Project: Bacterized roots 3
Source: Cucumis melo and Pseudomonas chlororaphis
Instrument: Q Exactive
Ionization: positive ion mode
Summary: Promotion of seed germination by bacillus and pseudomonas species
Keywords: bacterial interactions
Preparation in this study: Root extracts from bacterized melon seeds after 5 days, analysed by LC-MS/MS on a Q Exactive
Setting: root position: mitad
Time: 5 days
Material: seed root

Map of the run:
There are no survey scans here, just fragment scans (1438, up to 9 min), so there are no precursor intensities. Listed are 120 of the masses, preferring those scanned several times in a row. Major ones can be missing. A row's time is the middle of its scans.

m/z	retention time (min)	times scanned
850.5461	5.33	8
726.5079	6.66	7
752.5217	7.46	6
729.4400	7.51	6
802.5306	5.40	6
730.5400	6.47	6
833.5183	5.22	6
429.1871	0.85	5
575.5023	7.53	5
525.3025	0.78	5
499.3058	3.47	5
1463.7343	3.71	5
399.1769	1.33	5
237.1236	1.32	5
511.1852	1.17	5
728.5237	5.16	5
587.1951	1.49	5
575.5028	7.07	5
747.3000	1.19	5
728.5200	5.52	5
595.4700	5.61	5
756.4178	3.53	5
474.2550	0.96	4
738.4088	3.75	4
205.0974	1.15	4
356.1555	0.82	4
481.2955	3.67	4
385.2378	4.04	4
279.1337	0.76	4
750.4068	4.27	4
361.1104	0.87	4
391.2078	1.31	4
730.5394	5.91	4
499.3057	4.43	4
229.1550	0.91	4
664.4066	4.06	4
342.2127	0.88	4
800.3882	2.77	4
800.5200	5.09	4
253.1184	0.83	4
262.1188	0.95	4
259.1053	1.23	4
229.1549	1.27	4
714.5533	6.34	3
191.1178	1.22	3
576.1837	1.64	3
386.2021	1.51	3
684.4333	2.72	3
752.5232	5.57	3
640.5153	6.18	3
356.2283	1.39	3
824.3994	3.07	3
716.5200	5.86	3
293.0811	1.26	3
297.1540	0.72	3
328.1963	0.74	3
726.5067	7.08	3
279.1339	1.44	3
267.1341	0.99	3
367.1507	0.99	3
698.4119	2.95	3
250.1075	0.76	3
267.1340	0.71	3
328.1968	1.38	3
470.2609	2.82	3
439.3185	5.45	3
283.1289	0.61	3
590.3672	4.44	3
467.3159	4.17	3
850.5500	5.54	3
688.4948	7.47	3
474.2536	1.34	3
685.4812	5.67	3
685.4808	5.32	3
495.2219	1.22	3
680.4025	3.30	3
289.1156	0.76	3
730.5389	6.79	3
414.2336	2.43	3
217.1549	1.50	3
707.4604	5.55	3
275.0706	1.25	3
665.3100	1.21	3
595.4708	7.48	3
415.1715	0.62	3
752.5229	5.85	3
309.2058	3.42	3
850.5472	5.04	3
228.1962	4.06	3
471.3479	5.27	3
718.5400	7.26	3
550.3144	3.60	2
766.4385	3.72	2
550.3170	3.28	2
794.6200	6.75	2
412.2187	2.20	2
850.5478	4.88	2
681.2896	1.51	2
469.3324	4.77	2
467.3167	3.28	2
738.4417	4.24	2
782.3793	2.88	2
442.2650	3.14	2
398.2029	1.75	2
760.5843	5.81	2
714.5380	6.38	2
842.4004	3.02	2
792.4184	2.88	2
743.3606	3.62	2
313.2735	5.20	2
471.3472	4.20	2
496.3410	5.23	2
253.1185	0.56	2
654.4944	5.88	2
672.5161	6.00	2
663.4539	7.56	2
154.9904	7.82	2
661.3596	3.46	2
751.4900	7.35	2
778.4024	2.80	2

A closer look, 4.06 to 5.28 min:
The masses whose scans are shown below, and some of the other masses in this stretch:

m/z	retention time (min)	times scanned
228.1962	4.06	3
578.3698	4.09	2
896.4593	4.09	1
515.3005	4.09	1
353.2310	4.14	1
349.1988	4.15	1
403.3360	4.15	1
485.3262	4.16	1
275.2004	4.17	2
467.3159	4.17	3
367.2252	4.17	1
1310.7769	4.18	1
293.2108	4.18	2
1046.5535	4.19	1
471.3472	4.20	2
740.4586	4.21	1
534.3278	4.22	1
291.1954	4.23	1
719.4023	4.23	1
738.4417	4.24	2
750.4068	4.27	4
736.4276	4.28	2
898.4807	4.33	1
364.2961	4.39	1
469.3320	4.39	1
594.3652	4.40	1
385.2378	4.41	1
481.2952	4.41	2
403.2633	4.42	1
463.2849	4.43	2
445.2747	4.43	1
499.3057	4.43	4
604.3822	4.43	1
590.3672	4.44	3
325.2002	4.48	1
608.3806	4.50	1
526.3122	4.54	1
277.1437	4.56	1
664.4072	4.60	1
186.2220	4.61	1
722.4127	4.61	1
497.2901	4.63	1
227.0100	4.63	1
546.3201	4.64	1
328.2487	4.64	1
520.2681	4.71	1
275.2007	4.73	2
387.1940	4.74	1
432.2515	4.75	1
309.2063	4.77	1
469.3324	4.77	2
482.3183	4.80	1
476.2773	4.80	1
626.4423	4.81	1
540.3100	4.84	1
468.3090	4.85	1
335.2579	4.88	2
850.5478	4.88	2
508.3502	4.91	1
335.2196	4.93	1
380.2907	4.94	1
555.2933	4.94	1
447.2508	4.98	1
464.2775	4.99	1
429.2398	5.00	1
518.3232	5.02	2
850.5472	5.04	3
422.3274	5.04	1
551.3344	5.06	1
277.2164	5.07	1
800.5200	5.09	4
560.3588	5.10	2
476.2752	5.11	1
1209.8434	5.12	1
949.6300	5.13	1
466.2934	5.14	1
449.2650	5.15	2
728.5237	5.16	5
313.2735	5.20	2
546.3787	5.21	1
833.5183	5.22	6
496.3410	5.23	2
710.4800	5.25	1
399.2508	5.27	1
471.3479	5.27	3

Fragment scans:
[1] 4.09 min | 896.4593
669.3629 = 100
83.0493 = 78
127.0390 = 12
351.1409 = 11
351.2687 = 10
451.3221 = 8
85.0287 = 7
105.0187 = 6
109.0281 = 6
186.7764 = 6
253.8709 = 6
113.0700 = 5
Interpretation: Small ions: 127.0390 C6H7O3+, 105.0187 C3H5O4+, 85.0287 C4H5O2+, 83.0493 C5H7O+.

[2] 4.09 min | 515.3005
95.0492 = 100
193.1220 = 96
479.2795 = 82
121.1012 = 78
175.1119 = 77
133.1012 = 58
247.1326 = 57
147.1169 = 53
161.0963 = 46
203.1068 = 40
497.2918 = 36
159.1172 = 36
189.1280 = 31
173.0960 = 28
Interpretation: The ion is C30H43O7+.
Assigned peaks: 95.0492 = C6H7O+; 121.1012 = C9H13+; 133.1012 = C10H13+; 147.1169 = C11H15+; 159.1172 = C12H15+; 161.0963 = C11H13O+; 173.0960 = C12H13O+; 175.1119 = C12H15O+; 189.1280 = C13H17O+; 193.1220 = C12H17O2+; 203.1068 = C13H15O2+; 247.1326 = C15H19O3+; 479.2795 = C30H39O5+; 497.2918 = C30H41O6+

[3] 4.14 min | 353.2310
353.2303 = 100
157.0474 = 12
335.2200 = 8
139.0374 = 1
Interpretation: Ion formula probably C18H34NaO5+.
Assigned peaks: 139.0374 = C5H8NaO3+; 157.0474 = C5H10NaO4+; 335.2200 = C18H32NaO4+; 353.2303 = C18H34NaO5+ precursor

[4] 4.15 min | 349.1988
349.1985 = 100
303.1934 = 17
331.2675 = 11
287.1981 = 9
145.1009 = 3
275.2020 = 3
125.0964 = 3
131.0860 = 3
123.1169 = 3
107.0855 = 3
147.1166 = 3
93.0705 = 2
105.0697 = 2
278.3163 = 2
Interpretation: Likely formula C18H30O5 ([M+Na]+, ion C18H30NaO5+).
Possible structures for C18H30O5 [M+Na]+ (probability): CCCCC1C(O)OC2OC3(C)CCC4C(C)CCC1C24OO3, p=26%; Fusaridioic acid C, CC(=CC(=O)O)C=C(C)CC(C)CCCC(C)C(O)CC(=O)O, p=5%; CC12OC(CC=CCCCCCCCC(=O)O)C(CCC1O)O2, p=4%; none of these, p=65%
Assigned peaks: 93.0705 = C7H9+; 105.0697 = C8H9+; 107.0855 = C8H11+; 123.1169 = C9H15+; 125.0964 = C8H13O+; 131.0860 = C10H11+; 145.1009 = C11H13+; 147.1166 = C11H15+; 275.2020 = C18H27O2+; 287.1981 = C17H28NaO2+; 303.1934 = C17H28NaO3+; 349.1985 = C18H30NaO5+ precursor

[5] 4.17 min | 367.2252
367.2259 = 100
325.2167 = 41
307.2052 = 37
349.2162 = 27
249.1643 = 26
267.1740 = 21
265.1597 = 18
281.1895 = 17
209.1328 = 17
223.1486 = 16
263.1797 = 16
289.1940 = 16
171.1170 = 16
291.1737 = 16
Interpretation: Ion formula probably C24H31O3+. May be an in-source fragment.
Assigned peaks: 171.1170 = C13H15+; 209.1328 = C16H17+; 223.1486 = C17H19+; 249.1643 = C19H21+; 263.1797 = C20H23+; 265.1597 = C19H21O+; 267.1740 = C19H23O+; 281.1895 = C20H25O+; 289.1940 = C22H25+; 291.1737 = C21H23O+; 307.2052 = C22H27O+; 325.2167 = C22H29O2+; 349.2162 = C24H29O2+; 367.2259 = C24H31O3+ precursor

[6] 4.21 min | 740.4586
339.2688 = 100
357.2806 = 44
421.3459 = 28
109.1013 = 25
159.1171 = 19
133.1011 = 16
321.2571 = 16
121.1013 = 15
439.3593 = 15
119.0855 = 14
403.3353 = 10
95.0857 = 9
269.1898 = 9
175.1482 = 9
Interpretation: Ion formula probably C39H66NO12+.
Assigned peaks: 95.0857 = C7H11+; 109.1013 = C8H13+; 119.0855 = C9H11+; 121.1013 = C9H13+; 133.1011 = C10H13+; 159.1171 = C12H15+; 175.1482 = C13H19+; 269.1898 = C19H25O+; 321.2571 = C24H33+; 339.2688 = C24H35O+; 357.2806 = C24H37O2+; 403.3353 = C30H43+; 421.3459 = C30H45O+; 439.3593 = C30H47O2+

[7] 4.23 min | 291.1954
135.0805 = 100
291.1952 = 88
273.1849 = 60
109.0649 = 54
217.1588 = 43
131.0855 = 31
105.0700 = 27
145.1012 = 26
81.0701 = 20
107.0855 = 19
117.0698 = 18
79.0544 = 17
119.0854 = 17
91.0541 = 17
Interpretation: The ion is C18H27O3+.
Assigned peaks: 79.0544 = C6H7+; 81.0701 = C6H9+; 91.0541 = C7H7+; 105.0700 = C8H9+; 107.0855 = C8H11+; 109.0649 = C7H9O+; 117.0698 = C9H9+; 119.0854 = C9H11+; 131.0855 = C10H11+; 135.0805 = C9H11O+; 145.1012 = C11H13+; 217.1588 = C15H21O+; 273.1849 = C18H25O2+; 291.1952 = C18H27O3+ precursor

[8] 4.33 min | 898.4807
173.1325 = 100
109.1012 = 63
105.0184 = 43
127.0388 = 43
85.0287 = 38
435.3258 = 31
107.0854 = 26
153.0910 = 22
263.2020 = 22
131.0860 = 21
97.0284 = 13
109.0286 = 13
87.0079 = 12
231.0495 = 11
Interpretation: Likely formula C45H68O17 ([M+NH4]+, ion C45H72NO17+).
Assigned peaks: 85.0287 = C4H5O2+; 87.0079 = C3H3O3+; 97.0284 = C5H5O2+; 105.0184 = C3H5O4+; 107.0854 = C8H11+; 109.0286 = C6H5O2+; 109.1012 = C8H13+; 127.0388 = C6H7O3+; 131.0860 = C10H11+; 153.0910 = C9H13O2+; 173.1325 = C13H17+; 231.0495 = C9H11O7+; 435.3258 = C30H43O2+

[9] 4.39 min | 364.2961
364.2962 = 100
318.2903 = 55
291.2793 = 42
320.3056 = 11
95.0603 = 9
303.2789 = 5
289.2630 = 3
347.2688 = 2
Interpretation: The ion is C21H38N3O2+.
Possible structures for C21H37N3O2 [M+H]+ (probability): CCCCCCCCCCCCCCC1NC(C(=O)O)Cc2[nH]cnc21 (in silico), p=14%; none of these, p=86%
Assigned peaks: 95.0603 = C5H7N2+; 289.2630 = C19H33N2+; 291.2793 = C19H35N2+; 303.2789 = C20H35N2+; 318.2903 = C20H36N3+; 320.3056 = C20H38N3+; 347.2688 = C21H35N2O2+; 364.2962 = C21H38N3O2+ precursor

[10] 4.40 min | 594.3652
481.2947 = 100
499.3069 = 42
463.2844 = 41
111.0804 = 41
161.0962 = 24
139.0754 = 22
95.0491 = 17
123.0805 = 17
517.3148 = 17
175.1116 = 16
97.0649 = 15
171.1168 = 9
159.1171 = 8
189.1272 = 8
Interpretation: Likely formula C32H48O9 ([M+NH4]+, ion C32H52NO9+). Class: Steroids and steroid derivatives.
Possible structures for C32H48O9 [M+NH4]+ (probability): CC(=O)OC(C)(C)C=CC(=O)C(C)(O)C1C(O)CC2(C)C3C(O)C=C4C(CC(O)C(O)C4(C)C)C3(C)C(=O)CC12C, p=41%; CC(=O)OC1C(O)C(C(C)(O)C(=O)C=CC(C)(C)O)C2(C)CC(=O)C3(C)C4CC(O)C(O)C(C)(C)C4=CCC3C12C, p=4%; none of these, p=55%
Assigned peaks: 95.0491 = C6H7O+; 97.0649 = C6H9O+; 111.0804 = C7H11O+; 123.0805 = C8H11O+; 139.0754 = C8H11O2+; 159.1171 = C12H15+; 161.0962 = C11H13O+; 171.1168 = C13H15+; 175.1116 = C12H15O+; 189.1272 = C13H17O+; 463.2844 = C30H39O4+; 481.2947 = C30H41O5+; 499.3069 = C30H43O6+; 517.3148 = C30H45O7+

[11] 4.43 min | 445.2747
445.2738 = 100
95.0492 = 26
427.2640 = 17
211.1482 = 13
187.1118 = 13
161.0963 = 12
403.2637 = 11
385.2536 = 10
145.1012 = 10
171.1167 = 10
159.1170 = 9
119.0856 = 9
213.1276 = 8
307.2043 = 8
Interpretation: Ion formula probably C30H37O3+. Another ion of the same compound would help confirm this.
Assigned peaks: 95.0492 = C6H7O+; 119.0856 = C9H11+; 145.1012 = C11H13+; 159.1170 = C12H15+; 161.0963 = C11H13O+; 171.1167 = C13H15+; 187.1118 = C13H15O+; 211.1482 = C16H19+; 213.1276 = C15H17O+; 307.2043 = C22H27O+; 385.2536 = C28H33O+; 403.2637 = C28H35O2+; 427.2640 = C30H35O2+; 445.2738 = C30H37O3+ precursor

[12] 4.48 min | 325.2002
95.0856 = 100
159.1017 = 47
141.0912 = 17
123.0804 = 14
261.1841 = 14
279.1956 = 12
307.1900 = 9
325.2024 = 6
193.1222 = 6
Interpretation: The ion is C18H29O5+.
Assigned peaks: 95.0856 = C7H11+; 123.0804 = C8H11O+; 141.0912 = C8H13O2+; 159.1017 = C8H15O3+; 193.1222 = C12H17O2+; 261.1841 = C17H25O2+; 279.1956 = C17H27O3+; 307.1900 = C18H27O4+; 325.2024 = C18H29O5+ precursor

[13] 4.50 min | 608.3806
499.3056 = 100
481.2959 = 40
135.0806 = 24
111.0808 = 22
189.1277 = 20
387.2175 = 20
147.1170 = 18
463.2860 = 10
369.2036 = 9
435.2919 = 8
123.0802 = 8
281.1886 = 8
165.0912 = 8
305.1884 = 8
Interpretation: Likely formula C33H50O9 ([M+NH4]+, ion C33H54NO9+). Class: Steroids and steroid derivatives.
Assigned peaks: 111.0808 = C7H11O+; 123.0802 = C8H11O+; 135.0806 = C9H11O+; 147.1170 = C11H15+; 165.0912 = C10H13O2+; 189.1277 = C13H17O+; 387.2175 = C23H31O5+; 463.2860 = C30H39O4+; 481.2959 = C30H41O5+; 499.3056 = C30H43O6+

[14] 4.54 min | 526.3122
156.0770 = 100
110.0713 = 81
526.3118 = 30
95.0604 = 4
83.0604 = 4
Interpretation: Formula candidates: C26H44N3O8+, score 0.57. If right, neutral C26H43N3O8, [M+H]+. Assuming C26H44N3O8+: assigned product ions: 156.0770 C6H10N3O2+, 110.0713 C5H8N3+, 95.0604 C5H7N2+, 83.0604 C4H7N2+.

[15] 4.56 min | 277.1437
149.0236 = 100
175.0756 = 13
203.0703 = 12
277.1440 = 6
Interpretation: Likely formula C16H20O4 ([M+H]+, ion C16H21O4+).
Assigned peaks: 149.0236 = C8H5O3+; 175.0756 = C11H11O2+; 203.0703 = C12H11O3+; 277.1440 = C16H21O4+ precursor

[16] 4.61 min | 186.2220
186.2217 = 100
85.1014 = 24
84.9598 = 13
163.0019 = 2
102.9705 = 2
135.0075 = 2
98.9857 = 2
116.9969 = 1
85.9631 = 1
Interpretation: The ion is C12H28N+. Class: Organonitrogen compounds.
Assigned peaks: 85.1014 = C6H13+; 186.2217 = C12H28N+ precursor

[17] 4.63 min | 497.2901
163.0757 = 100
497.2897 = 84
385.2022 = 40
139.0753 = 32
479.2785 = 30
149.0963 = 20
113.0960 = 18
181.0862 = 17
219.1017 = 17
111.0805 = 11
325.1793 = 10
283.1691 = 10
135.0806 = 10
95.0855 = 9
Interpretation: The ion is C30H41O6+. Class: Steroids and steroid derivatives. May be an in-source fragment.
Assigned peaks: 95.0855 = C7H11+; 111.0805 = C7H11O+; 113.0960 = C7H13O+; 135.0806 = C9H11O+; 139.0753 = C8H11O2+; 149.0963 = C10H13O+; 163.0757 = C10H11O2+; 181.0862 = C10H13O3+; 219.1017 = C13H15O3+; 283.1691 = C19H23O2+; 325.1793 = C21H25O3+; 385.2022 = C23H29O5+; 479.2785 = C30H39O5+; 497.2897 = C30H41O6+ precursor

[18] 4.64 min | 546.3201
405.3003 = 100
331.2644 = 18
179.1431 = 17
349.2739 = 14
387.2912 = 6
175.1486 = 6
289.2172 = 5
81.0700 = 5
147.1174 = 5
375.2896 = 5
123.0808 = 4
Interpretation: The ion is C27H49NO8P+. Class: Glycerophospholipids.
Assigned peaks: 81.0700 = C6H9+; 123.0808 = C8H11O+; 147.1174 = C11H15+; 175.1486 = C13H19+; 179.1431 = C12H19O+; 289.2172 = C19H29O2+; 331.2644 = C22H35O2+; 349.2739 = C22H37O3+; 375.2896 = C24H39O3+; 387.2912 = C25H39O3+; 405.3003 = C25H41O4+

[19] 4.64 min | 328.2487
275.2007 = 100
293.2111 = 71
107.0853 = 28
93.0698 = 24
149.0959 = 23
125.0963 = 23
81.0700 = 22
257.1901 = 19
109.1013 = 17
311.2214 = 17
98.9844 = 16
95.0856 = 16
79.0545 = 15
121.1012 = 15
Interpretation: The ion is C18H34NO4+.
Assigned peaks: 79.0545 = C6H7+; 81.0700 = C6H9+; 93.0698 = C7H9+; 95.0856 = C7H11+; 107.0853 = C8H11+; 109.1013 = C8H13+; 121.1012 = C9H13+; 125.0963 = C8H13O+; 149.0959 = C10H13O+; 257.1901 = C18H25O+; 275.2007 = C18H27O2+; 293.2111 = C18H29O3+; 311.2214 = C18H31O4+

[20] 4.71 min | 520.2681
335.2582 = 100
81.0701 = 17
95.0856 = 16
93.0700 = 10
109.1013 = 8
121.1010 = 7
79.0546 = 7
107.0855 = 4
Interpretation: The ion is C24H43NO9P+. Class: Glycerophospholipids.
Assigned peaks: 79.0546 = C6H7+; 81.0701 = C6H9+; 93.0700 = C7H9+; 95.0856 = C7H11+; 107.0855 = C8H11+; 109.1013 = C8H13+; 121.1010 = C9H13+; 335.2582 = C21H35O3+

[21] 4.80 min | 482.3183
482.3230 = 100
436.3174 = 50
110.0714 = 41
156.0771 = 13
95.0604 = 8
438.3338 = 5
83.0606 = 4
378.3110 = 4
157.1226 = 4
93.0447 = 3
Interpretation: Small ions: 157.1226 C9H17O2+, 110.0714 C5H8N3+, 95.0604 C5H7N2+, 93.0447 C5H5N2+, 83.0606 C4H7N2+. Possible markers: 110.0714 (histidine immonium).

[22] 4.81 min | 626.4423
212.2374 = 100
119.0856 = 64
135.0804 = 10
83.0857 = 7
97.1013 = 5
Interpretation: Formula candidates: C38H60NO6+, score 0.85. Assuming C38H60NO6+: peaks explained: 212.2374 C14H30N+, 135.0804 C9H11O+, 119.0856 C9H11+, 97.1013 C7H13+, 83.0857 C6H11+.

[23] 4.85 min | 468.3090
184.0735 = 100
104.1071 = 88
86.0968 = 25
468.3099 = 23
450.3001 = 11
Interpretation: [M+H]+ of LPC 14:0, C22H46NO7P (rule-based lipid annotation).
Assigned peaks: 86.0968 = C5H12N+; 104.1071 = C5H14NO+; 184.0735 = C5H15NO4P+; 450.3001 = C22H45NO6P+; 468.3099 = C22H47NO7P+ precursor

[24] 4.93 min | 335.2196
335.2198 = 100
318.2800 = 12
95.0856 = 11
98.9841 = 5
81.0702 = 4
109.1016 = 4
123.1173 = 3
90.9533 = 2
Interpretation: Small ions: 123.1173 C9H15+, 109.1016 C8H13+, 95.0856 C7H11+, 81.0702 C6H9+.

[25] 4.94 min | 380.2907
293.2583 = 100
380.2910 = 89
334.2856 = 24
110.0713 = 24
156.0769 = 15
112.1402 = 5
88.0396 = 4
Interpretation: Likely formula C21H37N3O3 ([M+H]+, ion C21H38N3O3+). Class: Carboxylic acids and derivatives.
Assigned peaks: 88.0396 = C3H6NO2+; 110.0713 = C5H8N3+; 156.0769 = C6H10N3O2+; 293.2583 = C18H33N2O+; 334.2856 = C20H36N3O+; 380.2910 = C21H38N3O3+ precursor

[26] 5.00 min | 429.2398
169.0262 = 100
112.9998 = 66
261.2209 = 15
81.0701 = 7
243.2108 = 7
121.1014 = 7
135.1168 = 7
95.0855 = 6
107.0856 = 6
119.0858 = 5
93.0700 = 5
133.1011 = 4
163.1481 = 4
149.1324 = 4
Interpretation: The ion is C22H38O6P+. Another ion of the same compound would help confirm this.
Assigned peaks: 81.0701 = C6H9+; 93.0700 = C7H9+; 95.0855 = C7H11+; 107.0856 = C8H11+; 112.9998 = CH6O4P+; 119.0858 = C9H11+; 121.1014 = C9H13+; 133.1011 = C10H13+; 135.1168 = C10H15+; 149.1324 = C11H17+; 163.1481 = C12H19+; 169.0262 = C4H10O5P+; 243.2108 = C18H27+; 261.2209 = C18H29O+

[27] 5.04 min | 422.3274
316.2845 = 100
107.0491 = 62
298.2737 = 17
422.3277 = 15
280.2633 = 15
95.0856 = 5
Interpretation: Formula only (level 4): ion C25H44NO4+; adduct uncertain.
Assigned peaks: 95.0856 = C7H11+; 107.0491 = C7H7O+; 280.2633 = C18H34NO+; 298.2737 = C18H36NO2+; 316.2845 = C18H38NO3+; 422.3277 = C25H44NO4+ precursor

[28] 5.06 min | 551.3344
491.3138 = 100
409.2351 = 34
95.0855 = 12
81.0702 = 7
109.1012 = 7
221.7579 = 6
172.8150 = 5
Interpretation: Likely formula C32H48O6 ([M+Na]+, ion C32H48NaO6+).
Assigned peaks: 81.0702 = C6H9+; 95.0855 = C7H11+; 109.1012 = C8H13+; 409.2351 = C24H34NaO4+; 491.3138 = C30H44NaO4+

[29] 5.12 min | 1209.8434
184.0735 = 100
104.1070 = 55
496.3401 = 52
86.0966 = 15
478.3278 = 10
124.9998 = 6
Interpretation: Small ions: 104.1070 C5H14NO+, 86.0966 C5H12N+. Possible markers: 104.1070 (choline).

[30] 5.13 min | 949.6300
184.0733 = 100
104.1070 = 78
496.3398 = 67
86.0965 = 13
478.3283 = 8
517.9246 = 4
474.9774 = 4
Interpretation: Small ions: 104.1070 C5H14NO+, 86.0965 C5H12N+. Possible markers: 104.1070 (choline).

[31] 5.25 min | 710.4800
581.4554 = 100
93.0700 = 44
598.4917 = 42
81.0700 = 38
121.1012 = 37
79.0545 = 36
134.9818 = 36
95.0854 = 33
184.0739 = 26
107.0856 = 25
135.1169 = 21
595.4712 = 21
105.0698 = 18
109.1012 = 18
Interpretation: Ion formula probably C39H69NO8P+.
Assigned peaks: 79.0545 = C6H7+; 81.0700 = C6H9+; 93.0700 = C7H9+; 95.0854 = C7H11+; 105.0698 = C8H9+; 107.0856 = C8H11+; 109.1012 = C8H13+; 121.1012 = C9H13+; 135.1169 = C10H15+; 184.0739 = C5H15NO4P+; 595.4712 = C35H66NO4P+•

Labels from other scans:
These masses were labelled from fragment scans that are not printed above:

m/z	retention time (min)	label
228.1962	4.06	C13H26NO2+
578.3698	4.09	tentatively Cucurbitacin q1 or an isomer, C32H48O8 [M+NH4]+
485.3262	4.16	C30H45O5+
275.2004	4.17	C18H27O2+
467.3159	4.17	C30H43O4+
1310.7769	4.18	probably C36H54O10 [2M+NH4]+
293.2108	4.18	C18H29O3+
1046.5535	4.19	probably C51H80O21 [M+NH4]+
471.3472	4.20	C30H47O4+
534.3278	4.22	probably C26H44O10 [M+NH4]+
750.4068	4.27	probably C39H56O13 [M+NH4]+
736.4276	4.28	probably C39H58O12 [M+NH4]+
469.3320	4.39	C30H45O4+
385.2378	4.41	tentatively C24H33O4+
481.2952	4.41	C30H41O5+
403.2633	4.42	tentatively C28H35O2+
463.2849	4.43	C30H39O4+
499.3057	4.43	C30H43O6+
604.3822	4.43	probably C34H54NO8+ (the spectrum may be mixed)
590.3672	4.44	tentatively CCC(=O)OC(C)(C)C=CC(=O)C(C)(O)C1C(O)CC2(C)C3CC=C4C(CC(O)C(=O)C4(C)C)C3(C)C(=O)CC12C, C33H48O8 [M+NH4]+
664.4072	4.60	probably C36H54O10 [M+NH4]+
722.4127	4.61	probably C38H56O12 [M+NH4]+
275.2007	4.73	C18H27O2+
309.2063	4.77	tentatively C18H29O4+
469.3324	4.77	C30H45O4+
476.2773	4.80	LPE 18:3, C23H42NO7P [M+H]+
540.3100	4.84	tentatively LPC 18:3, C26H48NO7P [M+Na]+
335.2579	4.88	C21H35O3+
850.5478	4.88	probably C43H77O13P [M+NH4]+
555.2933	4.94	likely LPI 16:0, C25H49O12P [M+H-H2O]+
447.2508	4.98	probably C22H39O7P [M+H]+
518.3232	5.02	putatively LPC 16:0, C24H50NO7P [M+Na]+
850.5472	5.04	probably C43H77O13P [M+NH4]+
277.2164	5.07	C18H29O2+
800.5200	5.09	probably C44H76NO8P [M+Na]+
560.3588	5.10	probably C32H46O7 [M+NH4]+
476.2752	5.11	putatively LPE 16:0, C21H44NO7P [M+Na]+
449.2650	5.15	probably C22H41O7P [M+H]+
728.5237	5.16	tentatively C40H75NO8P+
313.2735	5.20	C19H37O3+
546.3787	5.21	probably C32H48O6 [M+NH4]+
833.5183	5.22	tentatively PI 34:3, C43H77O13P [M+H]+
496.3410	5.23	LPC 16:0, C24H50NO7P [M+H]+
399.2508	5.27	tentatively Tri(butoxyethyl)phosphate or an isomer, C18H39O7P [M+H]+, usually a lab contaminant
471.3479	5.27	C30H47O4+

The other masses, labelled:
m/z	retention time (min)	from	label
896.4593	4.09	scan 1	unknown
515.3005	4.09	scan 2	C30H43O7+
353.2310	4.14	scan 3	tentatively C18H34NaO5+
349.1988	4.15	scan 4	probably C18H30O5 [M+Na]+
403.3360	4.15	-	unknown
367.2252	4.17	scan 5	tentatively C24H31O3+
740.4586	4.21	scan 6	tentatively C39H66NO12+
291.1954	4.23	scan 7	C18H27O3+
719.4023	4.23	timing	probably [M+H]+ of the molecule that gives 736.4276 (C39H58O12)
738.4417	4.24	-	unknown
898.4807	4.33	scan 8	probably C45H68O17 [M+NH4]+
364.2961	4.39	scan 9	C21H38N3O2+
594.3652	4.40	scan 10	probably C32H48O9 [M+NH4]+
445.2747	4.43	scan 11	tentatively C30H37O3+
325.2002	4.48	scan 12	C18H29O5+
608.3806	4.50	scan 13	probably C33H50O9 [M+NH4]+
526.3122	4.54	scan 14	unknown
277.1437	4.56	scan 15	probably C16H20O4 [M+H]+
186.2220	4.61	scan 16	C12H28N+
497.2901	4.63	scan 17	C30H41O6+
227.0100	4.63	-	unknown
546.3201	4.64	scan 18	C27H49NO8P+
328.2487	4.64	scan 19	C18H34NO4+
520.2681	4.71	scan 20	C24H43NO9P+
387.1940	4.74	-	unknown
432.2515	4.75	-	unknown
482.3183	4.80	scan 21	unknown
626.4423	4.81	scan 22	unknown
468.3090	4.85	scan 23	LPC 14:0, C22H46NO7P [M+H]+
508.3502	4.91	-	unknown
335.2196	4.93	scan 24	unknown
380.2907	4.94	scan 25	probably C21H37N3O3 [M+H]+
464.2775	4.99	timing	probably [M+NH4]+ of the molecule that gives 447.2508 (C22H39O7P)
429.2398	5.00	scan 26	probably C22H38O6P+
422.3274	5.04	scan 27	C25H44NO4+
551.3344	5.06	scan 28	probably C32H48O6 [M+Na]+
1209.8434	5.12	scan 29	unknown
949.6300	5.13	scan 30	unknown
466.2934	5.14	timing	probably [M+NH4]+ of the molecule that gives 449.2650 (C22H41O7P)
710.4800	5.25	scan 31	tentatively C39H69NO8P+

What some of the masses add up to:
- At 4.28 min, 2 masses probably come from one molecule, C39H58O12: 736.4276 [M+NH4]+ and 719.4023 [M+H]+.
- At 4.98 min, 2 masses probably come from one molecule, C22H39O7P: 447.2508 [M+H]+ and 464.2775 [M+NH4]+.
- At 5.15 min, 2 masses probably come from one molecule, C22H41O7P: 449.2650 [M+H]+ and 466.2934 [M+NH4]+.